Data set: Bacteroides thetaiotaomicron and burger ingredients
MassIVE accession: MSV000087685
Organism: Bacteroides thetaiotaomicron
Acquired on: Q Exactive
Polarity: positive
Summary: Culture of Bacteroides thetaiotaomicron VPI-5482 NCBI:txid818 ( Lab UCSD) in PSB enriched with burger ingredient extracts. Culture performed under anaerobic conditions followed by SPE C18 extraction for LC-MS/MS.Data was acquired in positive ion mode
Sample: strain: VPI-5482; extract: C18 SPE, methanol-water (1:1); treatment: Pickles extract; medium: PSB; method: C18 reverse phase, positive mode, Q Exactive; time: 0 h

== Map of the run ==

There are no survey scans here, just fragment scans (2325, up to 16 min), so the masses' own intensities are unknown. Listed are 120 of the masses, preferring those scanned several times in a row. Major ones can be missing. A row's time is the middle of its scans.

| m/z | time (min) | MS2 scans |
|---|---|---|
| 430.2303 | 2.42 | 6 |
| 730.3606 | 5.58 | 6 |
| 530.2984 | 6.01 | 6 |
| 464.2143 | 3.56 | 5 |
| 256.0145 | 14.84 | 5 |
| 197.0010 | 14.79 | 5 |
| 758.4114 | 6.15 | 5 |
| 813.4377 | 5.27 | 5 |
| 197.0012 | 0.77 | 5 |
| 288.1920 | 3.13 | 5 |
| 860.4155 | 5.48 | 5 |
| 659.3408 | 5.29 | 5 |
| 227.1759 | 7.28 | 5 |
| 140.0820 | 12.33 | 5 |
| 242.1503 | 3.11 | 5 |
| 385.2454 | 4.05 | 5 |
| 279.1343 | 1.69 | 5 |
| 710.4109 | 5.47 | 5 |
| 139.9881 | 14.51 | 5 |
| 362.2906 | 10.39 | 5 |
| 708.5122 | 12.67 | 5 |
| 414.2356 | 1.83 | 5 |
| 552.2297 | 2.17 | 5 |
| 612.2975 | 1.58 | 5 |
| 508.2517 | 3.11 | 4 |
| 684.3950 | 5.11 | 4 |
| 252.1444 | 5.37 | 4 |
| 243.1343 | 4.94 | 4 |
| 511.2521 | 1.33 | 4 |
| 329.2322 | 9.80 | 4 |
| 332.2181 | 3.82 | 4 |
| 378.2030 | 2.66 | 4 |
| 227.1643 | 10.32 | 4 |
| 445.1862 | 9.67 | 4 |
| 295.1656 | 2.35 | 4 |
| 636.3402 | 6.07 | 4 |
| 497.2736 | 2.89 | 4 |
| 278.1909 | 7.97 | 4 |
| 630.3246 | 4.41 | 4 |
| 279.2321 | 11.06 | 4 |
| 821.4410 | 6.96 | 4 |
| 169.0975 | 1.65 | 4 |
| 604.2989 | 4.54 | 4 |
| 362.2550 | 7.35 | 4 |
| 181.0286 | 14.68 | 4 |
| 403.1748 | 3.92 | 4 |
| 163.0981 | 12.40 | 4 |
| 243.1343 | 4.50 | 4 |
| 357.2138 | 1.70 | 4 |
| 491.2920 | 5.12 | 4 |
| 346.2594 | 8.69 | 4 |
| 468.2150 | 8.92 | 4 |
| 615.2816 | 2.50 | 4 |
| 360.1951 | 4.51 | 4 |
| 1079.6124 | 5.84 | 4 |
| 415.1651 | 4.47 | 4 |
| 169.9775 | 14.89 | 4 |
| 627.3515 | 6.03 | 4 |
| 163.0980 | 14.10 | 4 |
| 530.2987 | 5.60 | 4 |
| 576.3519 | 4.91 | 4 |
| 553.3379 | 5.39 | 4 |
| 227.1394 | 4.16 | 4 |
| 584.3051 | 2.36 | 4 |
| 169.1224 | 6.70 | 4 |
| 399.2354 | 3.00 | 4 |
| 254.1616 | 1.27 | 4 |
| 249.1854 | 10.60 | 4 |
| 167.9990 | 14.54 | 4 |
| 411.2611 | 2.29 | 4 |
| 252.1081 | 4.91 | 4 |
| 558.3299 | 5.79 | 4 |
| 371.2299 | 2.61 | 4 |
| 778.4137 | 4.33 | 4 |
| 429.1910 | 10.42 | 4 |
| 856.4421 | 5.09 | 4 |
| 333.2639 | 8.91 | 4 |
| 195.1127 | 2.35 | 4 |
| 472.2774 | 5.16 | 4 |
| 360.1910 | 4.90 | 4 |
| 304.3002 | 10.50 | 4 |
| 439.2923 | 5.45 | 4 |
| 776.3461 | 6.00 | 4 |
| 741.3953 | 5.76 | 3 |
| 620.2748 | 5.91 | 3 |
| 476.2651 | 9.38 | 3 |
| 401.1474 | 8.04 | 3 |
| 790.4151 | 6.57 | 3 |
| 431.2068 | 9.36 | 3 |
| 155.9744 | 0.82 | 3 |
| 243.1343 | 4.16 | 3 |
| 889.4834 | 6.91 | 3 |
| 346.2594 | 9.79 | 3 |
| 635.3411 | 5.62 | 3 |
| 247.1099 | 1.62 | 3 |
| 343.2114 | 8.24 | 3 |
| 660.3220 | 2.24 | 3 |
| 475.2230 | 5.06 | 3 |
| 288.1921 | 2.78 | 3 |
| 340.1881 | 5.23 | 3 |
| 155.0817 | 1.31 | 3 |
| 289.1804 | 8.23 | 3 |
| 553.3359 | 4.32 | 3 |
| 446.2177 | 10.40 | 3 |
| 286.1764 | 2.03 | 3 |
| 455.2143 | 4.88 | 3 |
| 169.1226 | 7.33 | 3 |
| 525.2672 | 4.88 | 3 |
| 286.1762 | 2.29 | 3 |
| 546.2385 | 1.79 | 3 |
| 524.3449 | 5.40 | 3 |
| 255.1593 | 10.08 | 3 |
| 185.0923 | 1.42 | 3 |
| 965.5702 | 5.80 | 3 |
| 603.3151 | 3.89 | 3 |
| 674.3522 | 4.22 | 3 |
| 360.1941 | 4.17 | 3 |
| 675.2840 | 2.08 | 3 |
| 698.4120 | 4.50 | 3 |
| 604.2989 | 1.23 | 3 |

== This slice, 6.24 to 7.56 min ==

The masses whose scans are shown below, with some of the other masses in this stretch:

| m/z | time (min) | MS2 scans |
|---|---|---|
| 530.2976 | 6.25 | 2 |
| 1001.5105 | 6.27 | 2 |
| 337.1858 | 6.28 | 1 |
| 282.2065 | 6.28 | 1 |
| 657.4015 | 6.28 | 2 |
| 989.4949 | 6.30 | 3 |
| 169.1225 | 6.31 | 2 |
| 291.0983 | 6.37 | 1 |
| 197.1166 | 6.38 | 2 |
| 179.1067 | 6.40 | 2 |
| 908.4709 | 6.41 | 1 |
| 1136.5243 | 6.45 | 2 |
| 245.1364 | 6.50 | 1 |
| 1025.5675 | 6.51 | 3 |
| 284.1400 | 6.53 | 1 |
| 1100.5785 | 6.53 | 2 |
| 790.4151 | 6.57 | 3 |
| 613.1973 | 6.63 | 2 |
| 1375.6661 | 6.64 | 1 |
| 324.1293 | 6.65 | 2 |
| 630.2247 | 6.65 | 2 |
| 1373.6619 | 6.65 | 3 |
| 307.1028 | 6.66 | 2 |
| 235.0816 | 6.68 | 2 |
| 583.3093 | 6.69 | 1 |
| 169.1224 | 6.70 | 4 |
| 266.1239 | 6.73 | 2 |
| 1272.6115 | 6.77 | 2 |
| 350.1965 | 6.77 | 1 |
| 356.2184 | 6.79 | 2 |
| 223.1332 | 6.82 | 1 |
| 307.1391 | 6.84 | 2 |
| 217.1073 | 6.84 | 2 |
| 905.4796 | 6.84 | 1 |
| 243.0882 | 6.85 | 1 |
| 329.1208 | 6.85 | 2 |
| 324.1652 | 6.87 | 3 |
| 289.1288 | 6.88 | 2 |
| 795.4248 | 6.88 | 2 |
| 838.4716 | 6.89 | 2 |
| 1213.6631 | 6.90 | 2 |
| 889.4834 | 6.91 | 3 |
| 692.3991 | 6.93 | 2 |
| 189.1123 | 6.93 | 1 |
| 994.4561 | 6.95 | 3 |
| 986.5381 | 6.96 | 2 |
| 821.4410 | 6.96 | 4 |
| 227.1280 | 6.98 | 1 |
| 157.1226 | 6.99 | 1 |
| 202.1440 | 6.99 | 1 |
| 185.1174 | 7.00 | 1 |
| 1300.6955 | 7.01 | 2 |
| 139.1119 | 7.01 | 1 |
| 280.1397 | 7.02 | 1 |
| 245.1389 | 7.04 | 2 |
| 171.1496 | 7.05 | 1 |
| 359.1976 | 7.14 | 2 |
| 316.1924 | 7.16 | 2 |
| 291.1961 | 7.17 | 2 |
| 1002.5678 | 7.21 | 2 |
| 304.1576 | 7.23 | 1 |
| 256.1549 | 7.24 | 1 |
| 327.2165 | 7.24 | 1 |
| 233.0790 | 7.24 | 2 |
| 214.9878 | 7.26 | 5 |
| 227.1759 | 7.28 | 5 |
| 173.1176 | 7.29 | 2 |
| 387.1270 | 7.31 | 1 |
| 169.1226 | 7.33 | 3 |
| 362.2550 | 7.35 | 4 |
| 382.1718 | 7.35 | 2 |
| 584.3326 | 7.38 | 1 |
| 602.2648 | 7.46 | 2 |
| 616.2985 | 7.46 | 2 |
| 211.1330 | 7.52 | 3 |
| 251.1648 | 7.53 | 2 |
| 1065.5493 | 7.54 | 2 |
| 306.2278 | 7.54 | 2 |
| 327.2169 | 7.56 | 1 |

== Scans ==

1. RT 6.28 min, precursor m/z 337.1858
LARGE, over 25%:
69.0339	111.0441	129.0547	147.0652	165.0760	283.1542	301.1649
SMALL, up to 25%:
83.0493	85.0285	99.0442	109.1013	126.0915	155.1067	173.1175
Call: Best ion formula, uncertain: C15H29O8+.
Peak formulas, by exact mass: m/z 301.1649 C15H25O6+ (loss of 2 H2O); m/z 283.1542 C15H23O5+ (loss of 3 H2O); m/z 173.1175 C9H17O3+ (loss of C6H12O5); m/z 165.0760 C6H13O5+ (loss of C9H16O3); m/z 155.1067 C9H15O2+ (loss of C6H14O6); m/z 147.0652 C6H11O4+ (loss of C9H18O4); m/z 129.0547 C6H9O3+; m/z 111.0441 C6H7O2+; m/z 109.1013 C8H13+; m/z 99.0442 C5H7O2+; m/z 85.0285 C4H5O2+; m/z 83.0493 C5H7O+; m/z 69.0339 C4H5O+

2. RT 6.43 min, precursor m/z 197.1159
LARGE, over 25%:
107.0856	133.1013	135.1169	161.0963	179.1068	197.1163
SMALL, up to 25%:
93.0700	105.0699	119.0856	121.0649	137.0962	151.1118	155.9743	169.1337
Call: Best ion formula, uncertain: C9H18NaO3+. This spectrum alone may not be enough to confirm it.

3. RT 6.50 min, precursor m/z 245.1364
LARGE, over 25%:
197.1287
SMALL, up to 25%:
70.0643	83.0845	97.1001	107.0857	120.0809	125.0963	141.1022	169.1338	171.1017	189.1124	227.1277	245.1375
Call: By mass alone: 169.1338 C9H17N2O+, 141.1022 C7H13N2O+. No formula scored well. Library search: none.

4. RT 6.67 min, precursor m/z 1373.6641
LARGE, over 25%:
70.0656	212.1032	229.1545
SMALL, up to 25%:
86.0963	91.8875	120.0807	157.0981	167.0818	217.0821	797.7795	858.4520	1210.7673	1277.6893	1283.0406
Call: By mass alone: 167.0818 C8H11N2O2+, 120.0807 C8H10N+, 86.0963 C5H12N+, 70.0656 C4H8N+. No formula scored well. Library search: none.

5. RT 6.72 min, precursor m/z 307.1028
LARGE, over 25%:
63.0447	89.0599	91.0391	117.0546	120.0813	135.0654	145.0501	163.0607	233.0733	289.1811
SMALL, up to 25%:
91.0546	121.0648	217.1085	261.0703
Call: Neutral losses: C6H10O5 to 145.0501. Ranked ion formulas (unconfirmed): C12H19O9+ 0.79. If C12H19O9+: peaks explained: 163.0607 C6H11O5+, 145.0501 C6H9O4+, 135.0654 C5H11O4+, 121.0648 C8H9O+, 117.0546 C5H9O3+, 91.0546 C7H7+, 91.0391 C3H7O3+, 89.0599 C4H9O2+, 63.0447 C2H7O2+. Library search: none.

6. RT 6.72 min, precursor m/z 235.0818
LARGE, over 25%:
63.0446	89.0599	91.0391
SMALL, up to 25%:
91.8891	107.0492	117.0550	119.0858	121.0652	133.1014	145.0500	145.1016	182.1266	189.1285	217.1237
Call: [M+H]+ of C9H14O7; best candidate, uncertain: 2-[2-(2-hydroxypropanoyloxy)propanoyloxy]propanoic acid, CC(O)C(=O)OC(C)C(=O)OC(C)C(=O)O.
Peak formulas, by exact mass: m/z 145.0500 C6H9O4+ (loss of C3H6O3); m/z 121.0652 C8H9O+; m/z 117.0550 C5H9O3+ (loss of C4H6O4); m/z 107.0492 C7H7O+; m/z 91.0391 C3H7O3+ (loss of C6H8O4); m/z 89.0599 C4H9O2+ (loss of C5H6O5); m/z 63.0446 C2H7O2+ (loss of C7H8O5)
Structure candidates for C9H14O7 [M+H]+, most likely first: 2-[2-(2-hydroxypropanoyloxy)propanoyloxy]propanoic acid, CC(O)C(=O)OC(C)C(=O)OC(C)C(=O)O: 0.51; CC(O)C(=O)OC(=O)C(C)OC(=O)C(C)O: 0.05; COC(=O)COC(=O)C(C)OC(=O)C(C)O: 0.04; none of these: 0.40

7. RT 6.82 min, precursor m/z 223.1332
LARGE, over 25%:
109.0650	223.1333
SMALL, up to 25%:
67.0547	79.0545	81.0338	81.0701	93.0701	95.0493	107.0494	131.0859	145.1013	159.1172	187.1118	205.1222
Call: Level 4: C13H18O3 | [M+H]+.
Peak formulas, by exact mass: m/z 223.1333 C13H19O3+ precursor; m/z 205.1222 C13H17O2+ (loss of H2O); m/z 187.1118 C13H15O+ (loss of 2 H2O); m/z 159.1172 C12H15+ (loss of CH2O2 + H2O); m/z 145.1013 C11H13+ (loss of C2H6O3); m/z 131.0859 C10H11+ (loss of C3H8O3); m/z 109.0650 C7H9O+ (loss of C6H10O2); m/z 107.0494 C7H7O+ (loss of C6H12O2); m/z 95.0493 C6H7O+ (loss of C7H12O2); m/z 93.0701 C7H9+ (loss of C6H10O3); m/z 81.0701 C6H9+ (loss of C7H10O3); m/z 81.0338 C5H5O+ (loss of C8H14O2); m/z 79.0545 C6H7+ (loss of C7H12O3); m/z 67.0547 C5H7+ (loss of C8H12O3)

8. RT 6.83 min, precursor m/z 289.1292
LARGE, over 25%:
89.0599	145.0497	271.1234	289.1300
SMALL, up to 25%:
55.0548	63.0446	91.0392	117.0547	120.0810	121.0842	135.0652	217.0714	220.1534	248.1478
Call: Best ion formula, uncertain: C13H21O7+.
Peak formulas, by exact mass: m/z 289.1300 C13H21O7+ precursor; m/z 145.0497 C6H9O4+ (loss of C7H12O3); m/z 135.0652 C5H11O4+ (loss of C8H10O3); m/z 117.0547 C5H9O3+ (loss of C8H12O4); m/z 91.0392 C3H7O3+ (loss of C10H14O4); m/z 89.0599 C4H9O2+; m/z 55.0548 C4H7+

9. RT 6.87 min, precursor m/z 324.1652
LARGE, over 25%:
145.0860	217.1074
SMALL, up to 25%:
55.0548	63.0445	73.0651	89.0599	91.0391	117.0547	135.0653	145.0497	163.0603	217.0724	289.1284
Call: Likely formula C13H22O8 ([M+NH4]+, ion C13H26NO8+).
Peak formulas, by exact mass: m/z 289.1284 C13H21O7+ (loss of H2O + NH3); m/z 217.1074 C10H17O5+ (loss of C3H9NO3); m/z 145.0860 C7H13O3+ (loss of C6H13NO5); m/z 145.0497 C6H9O4+ (loss of C7H17NO4); m/z 117.0547 C5H9O3+; m/z 91.0391 C3H7O3+; m/z 89.0599 C4H9O2+; m/z 73.0651 C4H9O+

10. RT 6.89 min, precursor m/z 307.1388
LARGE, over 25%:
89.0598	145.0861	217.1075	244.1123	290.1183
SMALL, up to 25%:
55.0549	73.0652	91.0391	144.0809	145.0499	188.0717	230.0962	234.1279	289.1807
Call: Elutes with scan 9, and the two masses fit one molecule, C13H22O8, as [M+NH4]+ there and [M+H]+ here. That would make the ion C13H23O8+.
Peak formulas, by exact mass: m/z 217.1075 C10H17O5+ (loss of C3H6O3); m/z 145.0861 C7H13O3+ (loss of C6H10O5); m/z 145.0499 C6H9O4+ (loss of C7H14O4); m/z 91.0391 C3H7O3+; m/z 89.0598 C4H9O2+; m/z 73.0652 C4H9O+; m/z 55.0549 C4H7+

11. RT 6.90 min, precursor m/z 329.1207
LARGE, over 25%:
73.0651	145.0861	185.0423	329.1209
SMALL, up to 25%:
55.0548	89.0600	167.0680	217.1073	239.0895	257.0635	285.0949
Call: Elutes with scan 9, and the two masses fit one molecule, C13H22O8, as [M+NH4]+ there and [M+Na]+ here. The ion is then C13H22NaO8+.
Peak formulas, by exact mass: m/z 329.1209 C13H22NaO8+ precursor; m/z 285.0949 C11H18NaO7+ (loss of C2H4O); m/z 257.0635 C9H14NaO7+ (loss of C4H8O); m/z 239.0895 C10H16NaO5+ (loss of C3H6O3); m/z 217.1073 C10H17O5+ (loss of C3H5NaO3); m/z 185.0423 C6H10NaO5+ (loss of C7H12O3); m/z 167.0680 C7H12NaO3+ (loss of C6H10O5); m/z 145.0861 C7H13O3+ (loss of C6H9NaO5); m/z 73.0651 C4H9O+; m/z 55.0548 C4H7+

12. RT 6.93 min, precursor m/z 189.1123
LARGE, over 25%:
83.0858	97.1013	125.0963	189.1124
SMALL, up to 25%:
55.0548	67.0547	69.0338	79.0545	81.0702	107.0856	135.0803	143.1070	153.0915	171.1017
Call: Level 2: Azelaic acid | C9H16O4 | [M+H]+ | O=C(O)CCCCCCCC(=O)O Shorthand FA 9:1;O2. No standard was run, so an isomer is possible.
Peak formulas, by exact mass: m/z 189.1124 C9H17O4+ precursor; m/z 171.1017 C9H15O3+ (loss of H2O); m/z 153.0915 C9H13O2+ (loss of 2 H2O); m/z 143.1070 C8H15O2+ (loss of CH2O2); m/z 135.0803 C9H11O+ (loss of 3 H2O); m/z 125.0963 C8H13O+ (loss of CH2O2 + H2O); m/z 107.0856 C8H11+; m/z 97.1013 C7H13+ (loss of C2H4O4); m/z 83.0858 C6H11+ (loss of C3H6O4); m/z 81.0702 C6H9+ (loss of C3H8O4); m/z 79.0545 C6H7+; m/z 69.0338 C4H5O+ (loss of C5H12O3); m/z 67.0547 C5H7+ (loss of C4H10O4); m/z 55.0548 C4H7+ (loss of C5H10O4)

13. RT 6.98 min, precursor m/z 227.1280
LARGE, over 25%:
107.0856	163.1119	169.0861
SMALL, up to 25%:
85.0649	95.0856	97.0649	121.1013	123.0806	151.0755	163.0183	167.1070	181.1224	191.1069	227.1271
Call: The ion is C12H19O4+.
Peak formulas, by exact mass: m/z 227.1271 C12H19O4+ precursor; m/z 191.1069 C12H15O2+ (loss of 2 H2O); m/z 181.1224 C11H17O2+ (loss of CH2O2); m/z 169.0861 C9H13O3+ (loss of C3H6O); m/z 167.1070 C10H15O2+ (loss of C2H4O2); m/z 163.1119 C11H15O+ (loss of CH2O2 + H2O); m/z 151.0755 C9H11O2+ (loss of C3H8O2); m/z 123.0806 C8H11O+ (loss of C4H8O3); m/z 121.1013 C9H13+ (loss of C3H6O4); m/z 107.0856 C8H11+ (loss of C4H8O4); m/z 97.0649 C6H9O+ (loss of C6H10O3); m/z 95.0856 C7H11+ (loss of C5H8O4); m/z 85.0649 C5H9O+ (loss of C7H10O3)

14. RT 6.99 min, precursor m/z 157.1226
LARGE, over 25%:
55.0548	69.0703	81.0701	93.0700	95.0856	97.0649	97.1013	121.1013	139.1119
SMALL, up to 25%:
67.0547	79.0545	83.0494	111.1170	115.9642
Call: Likely formula C9H16O2 ([M+H]+, ion C9H17O2+).
Peak formulas, by exact mass: m/z 139.1119 C9H15O+ (loss of H2O); m/z 121.1013 C9H13+ (loss of 2 H2O); m/z 111.1170 C8H15+ (loss of CH2O2); m/z 97.1013 C7H13+ (loss of C2H4O2); m/z 97.0649 C6H9O+ (loss of C3H8O); m/z 95.0856 C7H11+ (loss of C2H6O2); m/z 93.0700 C7H9+; m/z 83.0494 C5H7O+ (loss of C4H10O); m/z 81.0701 C6H9+ (loss of C3H8O2); m/z 79.0545 C6H7+; m/z 69.0703 C5H9+ (loss of C4H8O2); m/z 67.0547 C5H7+ (loss of C4H10O2); m/z 55.0548 C4H7+ (loss of C5H10O2)
Structure candidates for C9H16O2 [M+H]+, most likely first: Delta-nonalactone, CCCCC1CCCC(=O)O1: 0.15; -Nonanolactone, CCCCCC1CCC(=O)O1: 0.05; 3-Methyl-4-octanolide, CCCCC1OC(=O)CC1C: 0.04; none of these: 0.76

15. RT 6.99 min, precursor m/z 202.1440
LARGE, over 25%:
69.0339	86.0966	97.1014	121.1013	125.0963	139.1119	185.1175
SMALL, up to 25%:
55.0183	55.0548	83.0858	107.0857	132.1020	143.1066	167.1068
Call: The ion is C10H20NO3+.
Peak formulas, by exact mass: m/z 185.1175 C10H17O3+ (loss of NH3); m/z 167.1068 C10H15O2+ (loss of H2O + NH3); m/z 143.1066 C8H15O2+ (loss of C2H5NO); m/z 139.1119 C9H15O+ (loss of CH5NO2); m/z 132.1020 C6H14NO2+ (loss of C4H6O); m/z 125.0963 C8H13O+ (loss of C2H7NO2); m/z 121.1013 C9H13+; m/z 107.0857 C8H11+; m/z 97.1014 C7H13+ (loss of C3H7NO3); m/z 86.0966 C5H12N+ (loss of C5H8O3); m/z 83.0858 C6H11+ (loss of C4H9NO3); m/z 69.0339 C4H5O+ (loss of C6H15NO2); m/z 55.0548 C4H7+ (loss of C6H13NO3); m/z 55.0183 C3H3O+ (loss of C7H17NO2)

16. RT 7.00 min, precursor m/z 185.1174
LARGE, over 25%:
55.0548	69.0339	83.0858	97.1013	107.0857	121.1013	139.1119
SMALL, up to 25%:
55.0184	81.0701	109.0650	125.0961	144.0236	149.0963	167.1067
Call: The ion is C10H17O3+.
Peak formulas, by exact mass: m/z 167.1067 C10H15O2+ (loss of H2O); m/z 149.0963 C10H13O+ (loss of 2 H2O); m/z 139.1119 C9H15O+ (loss of CH2O2); m/z 125.0961 C8H13O+ (loss of C2H4O2); m/z 121.1013 C9H13+ (loss of CH2O2 + H2O); m/z 109.0650 C7H9O+ (loss of C3H8O2); m/z 107.0857 C8H11+ (loss of C2H6O3); m/z 97.1013 C7H13+ (loss of C3H4O3); m/z 83.0858 C6H11+ (loss of C4H6O3); m/z 81.0701 C6H9+ (loss of C4H8O3); m/z 69.0339 C4H5O+ (loss of C6H12O2); m/z 55.0548 C4H7+ (loss of C6H10O3); m/z 55.0184 C3H3O+ (loss of C7H14O2)

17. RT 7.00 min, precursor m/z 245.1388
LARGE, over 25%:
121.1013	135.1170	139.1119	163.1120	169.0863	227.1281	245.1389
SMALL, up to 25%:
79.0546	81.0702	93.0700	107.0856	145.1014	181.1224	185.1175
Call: Ion C12H21O5+; neutral C12H20O5, RDBE 3; structure open.
Peak formulas, by exact mass: m/z 245.1389 C12H21O5+ precursor; m/z 227.1281 C12H19O4+ (loss of H2O); m/z 185.1175 C10H17O3+ (loss of C2H4O2); m/z 181.1224 C11H17O2+ (loss of CH2O2 + H2O); m/z 169.0863 C9H13O3+ (loss of C3H8O2); m/z 163.1120 C11H15O+; m/z 145.1014 C11H13+; m/z 139.1119 C9H15O+ (loss of C3H6O4); m/z 135.1170 C10H15+ (loss of C2H6O5); m/z 121.1013 C9H13+ (loss of C3H8O5); m/z 107.0856 C8H11+ (loss of C4H10O5); m/z 93.0700 C7H9+ (loss of C5H12O5); m/z 81.0702 C6H9+ (loss of C6H12O5); m/z 79.0546 C6H7+ (loss of C6H14O5)

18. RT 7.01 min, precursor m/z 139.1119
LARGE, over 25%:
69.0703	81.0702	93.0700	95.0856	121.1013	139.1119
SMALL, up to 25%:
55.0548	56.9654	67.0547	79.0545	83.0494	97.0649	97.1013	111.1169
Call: Elutes with scan 14, and together they fit one molecule, C9H16O2, as [M+H]+ there and [M+H-H2O]+ here. The ion is then C9H15O+.
Peak formulas, by exact mass: m/z 139.1119 C9H15O+ precursor; m/z 121.1013 C9H13+ (loss of H2O); m/z 111.1169 C8H15+ (loss of CO); m/z 97.1013 C7H13+ (loss of C2H2O); m/z 97.0649 C6H9O+ (loss of C3H6); m/z 95.0856 C7H11+ (loss of C2H4O); m/z 93.0700 C7H9+ (loss of C2H6O); m/z 83.0494 C5H7O+ (loss of C4H8); m/z 81.0702 C6H9+ (loss of C3H6O); m/z 79.0545 C6H7+ (loss of C3H8O); m/z 69.0703 C5H9+ (loss of C4H6O); m/z 67.0547 C5H7+ (loss of C4H8O); m/z 55.0548 C4H7+ (loss of C5H8O)

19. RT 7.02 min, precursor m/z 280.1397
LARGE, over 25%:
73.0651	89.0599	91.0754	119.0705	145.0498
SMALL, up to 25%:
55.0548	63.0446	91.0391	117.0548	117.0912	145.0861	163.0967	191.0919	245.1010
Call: The ion is C11H22NO7+.
Peak formulas, by exact mass: m/z 191.0919 C8H15O5+ (loss of C3H7NO2); m/z 163.0967 C7H15O4+ (loss of C4H7NO3); m/z 145.0861 C7H13O3+ (loss of C4H9NO4); m/z 145.0498 C6H9O4+ (loss of C5H13NO3); m/z 119.0705 C5H11O3+ (loss of C6H11NO4); m/z 117.0912 C6H13O2+ (loss of C5H9NO5); m/z 117.0548 C5H9O3+ (loss of C6H13NO4); m/z 91.0754 C4H11O2+ (loss of C7H11NO5); m/z 91.0391 C3H7O3+ (loss of C8H15NO4); m/z 89.0599 C4H9O2+ (loss of C7H13NO5); m/z 73.0651 C4H9O+; m/z 63.0446 C2H7O2+; m/z 55.0548 C4H7+

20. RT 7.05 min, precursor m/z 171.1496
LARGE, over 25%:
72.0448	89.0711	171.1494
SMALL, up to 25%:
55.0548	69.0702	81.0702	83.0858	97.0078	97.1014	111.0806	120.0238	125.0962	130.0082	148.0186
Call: Likely formula C9H18N2O ([M+H]+, ion C9H19N2O+).
Peak formulas, by exact mass: m/z 171.1494 C9H19N2O+ precursor; m/z 125.0962 C8H13O+ (loss of CH6N2); m/z 111.0806 C7H11O+ (loss of C2H8N2); m/z 97.1014 C7H13+ (loss of C2H6N2O); m/z 89.0711 C3H9N2O+ (loss of C6H10); m/z 83.0858 C6H11+ (loss of C3H8N2O); m/z 72.0448 C3H6NO+ (loss of C6H13N); m/z 55.0548 C4H7+ (loss of C5H12N2O)
Structure candidates for C9H18N2O [M+H]+, most likely first: 3-Cyclohexyl-1,1-dimethylurea, CN(C)C(=O)NC1CCCCC1: 0.50; none of these: 0.50

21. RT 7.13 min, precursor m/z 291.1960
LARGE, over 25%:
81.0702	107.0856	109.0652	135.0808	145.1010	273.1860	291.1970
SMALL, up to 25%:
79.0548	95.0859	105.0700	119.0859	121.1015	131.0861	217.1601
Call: Neutral losses: H2O to 273.1860. By mass alone: 145.1010 C11H13+, 135.0808 C9H11O+, 131.0861 C10H11+, 121.1015 C9H13+, 119.0859 C9H11+, 109.0652 C7H9O+, 107.0856 C8H11+, 105.0700 C8H9+, 95.0859 C7H11+, 81.0702 C6H9+, 79.0548 C6H7+. No formula scored well. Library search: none.

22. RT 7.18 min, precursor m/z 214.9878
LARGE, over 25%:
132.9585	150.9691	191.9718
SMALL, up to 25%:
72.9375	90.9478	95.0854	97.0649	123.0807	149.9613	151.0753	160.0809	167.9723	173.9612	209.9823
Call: Likely inorganic or metal-containing ion.

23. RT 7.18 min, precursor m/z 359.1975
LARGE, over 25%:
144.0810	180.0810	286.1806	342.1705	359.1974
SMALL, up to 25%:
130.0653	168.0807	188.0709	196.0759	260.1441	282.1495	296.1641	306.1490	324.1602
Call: Likely formula C20H26N2O4 ([M+H]+, ion C20H27N2O4+).
Peak formulas, by exact mass: m/z 359.1974 C20H27N2O4+ precursor; m/z 342.1705 C20H24NO4+ (loss of NH3); m/z 324.1602 C20H22NO3+ (loss of H2O + NH3); m/z 306.1490 C20H20NO2+ (loss of 2 H2O + NH3); m/z 296.1641 C19H22NO2+ (loss of CH5NO2); m/z 286.1806 C18H24NO2+ (loss of C2H3NO2); m/z 282.1495 C18H20NO2+ (loss of C2H7NO2); m/z 260.1441 C19H18N+; m/z 196.0759 C13H10NO+ (loss of C7H17NO3); m/z 188.0709 C11H10NO2+ (loss of C9H17NO2); m/z 180.0810 C13H10N+ (loss of C7H17NO4); m/z 168.0807 C12H10N+ (loss of C8H17NO4); m/z 144.0810 C10H10N+; m/z 130.0653 C9H8N+
Structure candidates for C20H26N2O4 [M+H]+, most likely first: O=C(O)CCCCCCCC1NC(C(=O)O)Cc2c1[nH]c1ccccc21 (in silico): 0.17; none of these: 0.83

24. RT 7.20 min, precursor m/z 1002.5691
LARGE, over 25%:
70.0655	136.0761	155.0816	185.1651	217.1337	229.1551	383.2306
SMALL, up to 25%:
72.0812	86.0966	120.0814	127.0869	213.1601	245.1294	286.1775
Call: Likely formula C52H75N9O11 ([M+H]+, ion C52H76N9O11+).
Peak formulas, by exact mass: m/z 245.1294 C14H17N2O2+; m/z 229.1551 C11H21N2O3+; m/z 217.1337 C13H17N2O+; m/z 213.1601 C11H21N2O2+; m/z 185.1651 C10H21N2O+; m/z 155.0816 C7H11N2O2+; m/z 136.0761 C8H10NO+; m/z 127.0869 C6H11N2O+; m/z 120.0814 C8H10N+; m/z 86.0966 C5H12N+; m/z 72.0812 C4H10N+; m/z 70.0655 C4H8N+

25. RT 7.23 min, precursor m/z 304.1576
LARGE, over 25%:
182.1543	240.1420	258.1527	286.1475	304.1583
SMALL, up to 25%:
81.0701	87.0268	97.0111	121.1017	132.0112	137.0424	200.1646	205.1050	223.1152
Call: Likely formula C14H25NO4S ([M+H]+, ion C14H26NO4S+). Class: Carboxylic acids and derivatives.
Peak formulas, by exact mass: m/z 304.1583 C14H26NO4S+ precursor; m/z 286.1475 C14H24NO3S+ (loss of H2O); m/z 258.1527 C13H24NO2S+ (loss of CH2O2); m/z 240.1420 C13H22NOS+ (loss of CH2O2 + H2O); m/z 223.1152 C13H19OS+; m/z 205.1050 C13H17S+; m/z 200.1646 C11H22NO2+ (loss of C3H4O2S); m/z 182.1543 C11H20NO+ (loss of C3H6O3S); m/z 137.0424 C8H9S+; m/z 132.0112 C4H6NO2S+ (loss of C10H20O2); m/z 121.1017 C9H13+ (loss of C5H13NO4S); m/z 97.0111 C5H5S+; m/z 87.0268 C4H7S+; m/z 81.0701 C6H9+
Structure candidates for C14H25NO4S [M+H]+, most likely first: O=C(O)CCCCCCCCCC1NC(C(=O)O)CS1 (in silico): 0.15; none of these: 0.85

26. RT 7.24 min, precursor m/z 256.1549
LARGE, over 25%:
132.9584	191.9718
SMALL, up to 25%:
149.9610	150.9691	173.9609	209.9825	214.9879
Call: Likely inorganic or metal-containing ion.

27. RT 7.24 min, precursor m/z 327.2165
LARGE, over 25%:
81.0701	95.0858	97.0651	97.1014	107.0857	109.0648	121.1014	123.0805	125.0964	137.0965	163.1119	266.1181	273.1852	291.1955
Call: Likely formula C18H30O5 ([M+H]+, ion C18H31O5+).
Peak formulas, by exact mass: m/z 291.1955 C18H27O3+ (loss of 2 H2O); m/z 273.1852 C18H25O2+ (loss of 3 H2O); m/z 163.1119 C11H15O+ (loss of C7H16O4); m/z 137.0965 C9H13O+ (loss of C9H18O4); m/z 125.0964 C8H13O+; m/z 123.0805 C8H11O+; m/z 121.1014 C9H13+; m/z 109.0648 C7H9O+; m/z 107.0857 C8H11+; m/z 97.1014 C7H13+; m/z 97.0651 C6H9O+; m/z 95.0858 C7H11+; m/z 81.0701 C6H9+

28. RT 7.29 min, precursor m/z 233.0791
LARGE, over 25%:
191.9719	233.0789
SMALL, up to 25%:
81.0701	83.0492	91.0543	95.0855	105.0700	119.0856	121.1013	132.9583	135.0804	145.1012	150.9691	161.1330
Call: Likely formula C11H14O4 ([M+Na]+, ion C11H14NaO4+). This ion alone may not settle the call.
Peak formulas, by exact mass: m/z 233.0789 C11H14NaO4+ precursor; m/z 135.0804 C9H11O+ (loss of C2H3NaO3); m/z 121.1013 C9H13+ (loss of C2HNaO4); m/z 119.0856 C9H11+ (loss of C2H3NaO4); m/z 105.0700 C8H9+ (loss of C3H5NaO4); m/z 95.0855 C7H11+ (loss of C4H3NaO4); m/z 91.0543 C7H7+ (loss of C4H7NaO4); m/z 83.0492 C5H7O+ (loss of C6H7NaO3); m/z 81.0701 C6H9+ (loss of C5H5NaO4)

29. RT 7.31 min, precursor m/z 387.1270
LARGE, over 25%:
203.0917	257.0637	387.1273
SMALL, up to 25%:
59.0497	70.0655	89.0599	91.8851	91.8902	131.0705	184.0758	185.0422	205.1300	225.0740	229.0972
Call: Neutral losses: C6H10O5 to 225.0740. By mass alone: 131.0705 C6H11O3+, 89.0599 C4H9O2+, 70.0655 C4H8N+, 59.0497 C3H7O+. No formula scored well. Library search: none.

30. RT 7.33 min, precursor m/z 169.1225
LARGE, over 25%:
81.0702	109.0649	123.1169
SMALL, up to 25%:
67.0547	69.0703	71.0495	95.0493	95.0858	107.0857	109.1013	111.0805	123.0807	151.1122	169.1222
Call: The ion is C10H17O2+.
Peak formulas, by exact mass: m/z 169.1222 C10H17O2+ precursor; m/z 151.1122 C10H15O+ (loss of H2O); m/z 123.1169 C9H15+ (loss of CH2O2); m/z 123.0807 C8H11O+ (loss of C2H6O); m/z 111.0805 C7H11O+ (loss of C3H6O); m/z 109.1013 C8H13+ (loss of C2H4O2); m/z 109.0649 C7H9O+ (loss of C3H8O); m/z 107.0857 C8H11+ (loss of C2H6O2); m/z 95.0858 C7H11+ (loss of C3H6O2); m/z 95.0493 C6H7O+ (loss of C4H10O); m/z 81.0702 C6H9+ (loss of C4H8O2); m/z 71.0495 C4H7O+ (loss of C6H10O); m/z 69.0703 C5H9+ (loss of C5H8O2); m/z 67.0547 C5H7+ (loss of C5H10O2)

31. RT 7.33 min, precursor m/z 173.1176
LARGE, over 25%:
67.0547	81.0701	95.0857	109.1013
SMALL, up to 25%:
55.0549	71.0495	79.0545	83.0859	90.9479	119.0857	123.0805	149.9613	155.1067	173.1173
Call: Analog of FA 9:2; mass difference +18.0106, +H2O. Ion formula C9H17O3+. Likely change: water added: a hydrated form, or a less dehydrated ion of the same compound. The scaffold is a hypothesis.
Peak formulas, by exact mass: m/z 173.1173 C9H17O3+ precursor; m/z 155.1067 C9H15O2+ (loss of H2O); m/z 119.0857 C9H11+ (loss of 3 H2O); m/z 109.1013 C8H13+ (loss of CH2O2 + H2O); m/z 95.0857 C7H11+ (loss of C2H6O3); m/z 83.0859 C6H11+ (loss of C3H6O3); m/z 81.0701 C6H9+ (loss of C3H8O3); m/z 79.0545 C6H7+; m/z 71.0495 C4H7O+ (loss of C5H10O2); m/z 67.0547 C5H7+ (loss of C4H10O3); m/z 55.0549 C4H7+ (loss of C5H10O3)

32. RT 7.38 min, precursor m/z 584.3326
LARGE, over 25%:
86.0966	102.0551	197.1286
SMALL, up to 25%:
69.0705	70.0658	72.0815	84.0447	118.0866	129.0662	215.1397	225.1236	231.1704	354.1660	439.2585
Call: Likely formula C27H45N5O9 ([M+H]+, ion C27H46N5O9+).
Peak formulas, by exact mass: m/z 354.1660 C16H24N3O6+; m/z 231.1704 C11H23N2O3+; m/z 225.1236 C11H17N2O3+; m/z 197.1286 C10H17N2O2+; m/z 102.0551 C4H8NO2+; m/z 86.0966 C5H12N+; m/z 84.0447 C4H6NO+; m/z 72.0815 C4H10N+; m/z 70.0658 C4H8N+; m/z 69.0705 C5H9+
Structure candidates for C27H45N5O9 [M+H]+, most likely first: CCC(C)C(NC(=O)C1CCC(=O)N1)C(=O)NC(CCC(=O)O)C(=O)NC(C(=O)NC(C(=O)O)C(C)C)C(C)CC (in silico): 0.15; none of these: 0.85

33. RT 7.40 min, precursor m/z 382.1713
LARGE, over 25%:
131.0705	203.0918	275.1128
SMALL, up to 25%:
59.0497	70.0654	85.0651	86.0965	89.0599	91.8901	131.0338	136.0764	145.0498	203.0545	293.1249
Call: Likely formula C15H24O10 ([M+NH4]+, ion C15H28NO10+). Class: Carboxylic acids and derivatives.
Peak formulas, by exact mass: m/z 275.1128 C12H19O7+ (loss of C3H9NO3); m/z 203.0918 C9H15O5+ (loss of C6H13NO5); m/z 145.0498 C6H9O4+; m/z 131.0705 C6H11O3+; m/z 89.0599 C4H9O2+; m/z 59.0497 C3H7O+
Structure candidates for C15H24O10 [M+NH4]+, most likely first: CC(O)C(=O)OC(C)C(=O)OCCCOC(=O)C(C)OC(=O)C(C)O: 0.35; CC(COC(=O)C(C)OC(=O)C(C)O)OC(=O)C(C)OC(=O)C(C)O (in silico): 0.09; none of these: 0.56

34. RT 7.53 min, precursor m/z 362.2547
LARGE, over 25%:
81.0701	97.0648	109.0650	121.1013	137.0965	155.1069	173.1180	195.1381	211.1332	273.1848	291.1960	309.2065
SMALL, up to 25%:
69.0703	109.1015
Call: Likely formula C18H32O6 ([M+NH4]+, ion C18H36NO6+).
Peak formulas, by exact mass: m/z 309.2065 C18H29O4+ (loss of 2 H2O + NH3); m/z 291.1960 C18H27O3+; m/z 273.1848 C18H25O2+; m/z 195.1381 C12H19O2+; m/z 173.1180 C9H17O3+ (loss of C9H19NO3); m/z 155.1069 C9H15O2+; m/z 137.0965 C9H13O+; m/z 121.1013 C9H13+; m/z 109.1015 C8H13+; m/z 109.0650 C7H9O+; m/z 97.0648 C6H9O+; m/z 81.0701 C6H9+; m/z 69.0703 C5H9+
Structure candidates for C18H32O6 [M+NH4]+, most likely first: delta14-10-PhytoF, CCC(O)C=CC1OC(C(O)CCCCCCCC(=O)O)CC1O: 0.13; delta14-9-PhytoF, CCC(O)C=CC(O)C1CC(O)C(CCCCCCCC(=O)O)O1: 0.09; delta10-13-PhytoF, CCC1OC(C(O)C=CC(O)CCCCCCCC(=O)O)CC1O: 0.04; FA 18:2+4O, CCC(O)C1CC(O)C(C=CC(O)CCCCCCCC(=O)O)O1: 0.04; none of these: 0.70

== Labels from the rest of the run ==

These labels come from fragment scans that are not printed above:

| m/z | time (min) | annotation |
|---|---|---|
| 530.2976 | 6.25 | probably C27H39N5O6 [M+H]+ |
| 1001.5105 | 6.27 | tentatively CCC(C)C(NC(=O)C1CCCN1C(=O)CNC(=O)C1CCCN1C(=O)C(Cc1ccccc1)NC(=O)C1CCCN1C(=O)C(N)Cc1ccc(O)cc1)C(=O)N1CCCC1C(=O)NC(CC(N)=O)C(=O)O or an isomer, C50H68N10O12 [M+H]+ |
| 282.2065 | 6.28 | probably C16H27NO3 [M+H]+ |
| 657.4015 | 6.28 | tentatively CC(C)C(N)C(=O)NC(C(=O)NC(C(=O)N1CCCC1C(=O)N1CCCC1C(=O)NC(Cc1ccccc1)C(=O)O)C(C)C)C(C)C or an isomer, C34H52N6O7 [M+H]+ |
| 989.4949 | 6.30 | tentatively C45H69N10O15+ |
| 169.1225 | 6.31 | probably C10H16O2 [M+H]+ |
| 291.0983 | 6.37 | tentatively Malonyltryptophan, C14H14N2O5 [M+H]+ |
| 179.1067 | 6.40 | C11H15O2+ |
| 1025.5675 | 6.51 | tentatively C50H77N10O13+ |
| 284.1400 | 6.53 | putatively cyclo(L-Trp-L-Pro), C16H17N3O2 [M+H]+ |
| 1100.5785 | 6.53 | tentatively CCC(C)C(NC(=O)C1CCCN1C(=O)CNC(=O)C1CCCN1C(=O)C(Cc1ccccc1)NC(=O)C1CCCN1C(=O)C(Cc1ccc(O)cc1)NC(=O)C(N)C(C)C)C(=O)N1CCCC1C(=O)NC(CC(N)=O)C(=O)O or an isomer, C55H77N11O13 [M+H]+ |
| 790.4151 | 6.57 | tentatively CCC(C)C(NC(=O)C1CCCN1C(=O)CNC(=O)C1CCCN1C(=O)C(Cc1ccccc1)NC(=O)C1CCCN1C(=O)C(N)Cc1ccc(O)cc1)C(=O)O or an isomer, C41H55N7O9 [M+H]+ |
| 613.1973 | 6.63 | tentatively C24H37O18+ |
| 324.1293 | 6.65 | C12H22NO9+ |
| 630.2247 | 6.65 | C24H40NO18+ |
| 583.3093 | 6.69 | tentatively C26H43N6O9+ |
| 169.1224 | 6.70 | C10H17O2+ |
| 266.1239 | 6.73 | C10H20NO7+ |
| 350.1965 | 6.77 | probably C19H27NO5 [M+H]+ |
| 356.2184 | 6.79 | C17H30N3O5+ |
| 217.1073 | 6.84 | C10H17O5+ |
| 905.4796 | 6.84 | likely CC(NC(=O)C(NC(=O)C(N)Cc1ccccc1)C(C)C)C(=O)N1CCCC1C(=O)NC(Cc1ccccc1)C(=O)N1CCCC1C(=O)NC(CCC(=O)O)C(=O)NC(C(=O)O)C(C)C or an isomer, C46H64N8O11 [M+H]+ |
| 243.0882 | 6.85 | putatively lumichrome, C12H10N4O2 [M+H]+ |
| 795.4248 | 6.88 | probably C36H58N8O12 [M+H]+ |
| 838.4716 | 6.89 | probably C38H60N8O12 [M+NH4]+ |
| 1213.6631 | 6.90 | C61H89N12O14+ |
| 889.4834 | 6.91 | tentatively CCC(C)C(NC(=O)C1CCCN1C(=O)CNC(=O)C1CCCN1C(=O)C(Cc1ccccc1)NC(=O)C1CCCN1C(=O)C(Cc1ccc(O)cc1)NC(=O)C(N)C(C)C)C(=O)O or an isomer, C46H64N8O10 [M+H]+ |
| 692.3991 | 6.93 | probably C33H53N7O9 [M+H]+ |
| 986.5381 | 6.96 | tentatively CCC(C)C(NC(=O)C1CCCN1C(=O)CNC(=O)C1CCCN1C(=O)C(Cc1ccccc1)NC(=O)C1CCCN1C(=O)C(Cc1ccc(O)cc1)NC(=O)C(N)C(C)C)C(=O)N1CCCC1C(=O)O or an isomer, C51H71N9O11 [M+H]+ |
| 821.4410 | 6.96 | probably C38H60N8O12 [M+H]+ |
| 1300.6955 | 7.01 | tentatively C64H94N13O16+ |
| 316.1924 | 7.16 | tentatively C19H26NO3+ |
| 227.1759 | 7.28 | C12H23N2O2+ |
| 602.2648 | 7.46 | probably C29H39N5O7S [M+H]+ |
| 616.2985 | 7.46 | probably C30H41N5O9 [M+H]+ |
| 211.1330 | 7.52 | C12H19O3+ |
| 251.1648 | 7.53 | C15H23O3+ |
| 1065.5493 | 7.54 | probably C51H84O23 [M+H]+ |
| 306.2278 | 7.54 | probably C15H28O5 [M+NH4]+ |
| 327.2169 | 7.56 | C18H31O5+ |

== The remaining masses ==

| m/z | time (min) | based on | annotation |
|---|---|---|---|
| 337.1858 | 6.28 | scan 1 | tentatively C15H29O8+ |
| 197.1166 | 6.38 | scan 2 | tentatively C9H18NaO3+ |
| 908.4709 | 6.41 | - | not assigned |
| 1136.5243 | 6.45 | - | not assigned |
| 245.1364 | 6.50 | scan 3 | not assigned |
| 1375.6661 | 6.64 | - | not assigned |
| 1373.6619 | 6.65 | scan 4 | not assigned |
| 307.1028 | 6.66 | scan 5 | not assigned |
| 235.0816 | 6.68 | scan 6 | tentatively 2-[2-(2-hydroxypropanoyloxy)propanoyloxy]propanoic acid, C9H14O7 [M+H]+, usually a lab contaminant |
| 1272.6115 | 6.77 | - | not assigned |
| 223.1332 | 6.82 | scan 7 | probably C13H18O3 [M+H]+ |
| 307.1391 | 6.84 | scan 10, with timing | probably [M+H]+ of the molecule that gives 324.1652 (C13H22O8) |
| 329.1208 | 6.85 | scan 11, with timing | probably [M+Na]+ of the molecule that gives 324.1652 (C13H22O8) |
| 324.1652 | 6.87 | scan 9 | probably C13H22O8 [M+NH4]+ |
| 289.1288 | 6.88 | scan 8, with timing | probably [M+H-H2O]+ of the molecule that gives 324.1652 (C13H22O8) |
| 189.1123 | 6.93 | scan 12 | putatively Azelaic acid, C9H16O4 [M+H]+ |
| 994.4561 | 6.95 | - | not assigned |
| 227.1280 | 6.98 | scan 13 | C12H19O4+ |
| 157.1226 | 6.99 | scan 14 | probably C9H16O2 [M+H]+ |
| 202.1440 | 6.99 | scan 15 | C10H20NO3+ |
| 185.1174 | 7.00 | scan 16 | C10H17O3+ |
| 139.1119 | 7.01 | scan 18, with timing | probably [M+H-H2O]+ of the molecule that gives 157.1226 (C9H16O2) |
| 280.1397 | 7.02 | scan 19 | C11H22NO7+ |
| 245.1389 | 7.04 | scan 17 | C12H21O5+ |
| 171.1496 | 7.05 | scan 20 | probably C9H18N2O [M+H]+ |
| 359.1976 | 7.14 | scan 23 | probably C20H26N2O4 [M+H]+ |
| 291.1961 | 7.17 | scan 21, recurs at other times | not assigned (perhaps background, or a peak's tail) |
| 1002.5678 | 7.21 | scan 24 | probably C52H75N9O11 [M+H]+ |
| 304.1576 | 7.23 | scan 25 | probably C14H25NO4S [M+H]+ |
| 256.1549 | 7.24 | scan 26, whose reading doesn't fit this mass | not assigned |
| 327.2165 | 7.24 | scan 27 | probably C18H30O5 [M+H]+ |
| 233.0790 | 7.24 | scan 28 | probably C11H14O4 [M+Na]+ |
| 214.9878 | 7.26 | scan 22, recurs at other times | probably an inorganic or metal-containing ion (perhaps background, or a peak's tail) |
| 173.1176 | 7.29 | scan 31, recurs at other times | C9H17O3+ (perhaps background, or a peak's tail) |
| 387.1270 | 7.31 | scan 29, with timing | probably [M+Na]+ of the molecule that gives 382.1718 (C15H24O10) |
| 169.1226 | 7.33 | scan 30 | C10H17O2+ |
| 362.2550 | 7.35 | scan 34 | probably C18H32O6 [M+NH4]+ |
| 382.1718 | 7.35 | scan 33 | probably C15H24O10 [M+NH4]+ |
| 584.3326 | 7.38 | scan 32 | probably C27H45N5O9 [M+H]+ |

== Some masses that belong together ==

- At 6.87 min, 4 masses probably come from one molecule, C13H22O8: 324.1652 [M+NH4]+, 307.1391 [M+H]+, 329.1208 [M+Na]+ and 289.1288 [M+H-H2O]+.
- At 6.99 min, 2 masses probably come from one molecule, C9H16O2: 157.1226 [M+H]+ and 139.1119 [M+H-H2O]+.
- At 7.35 min, 2 masses probably come from one molecule, C15H24O10: 382.1718 [M+NH4]+ and 387.1270 [M+Na]+.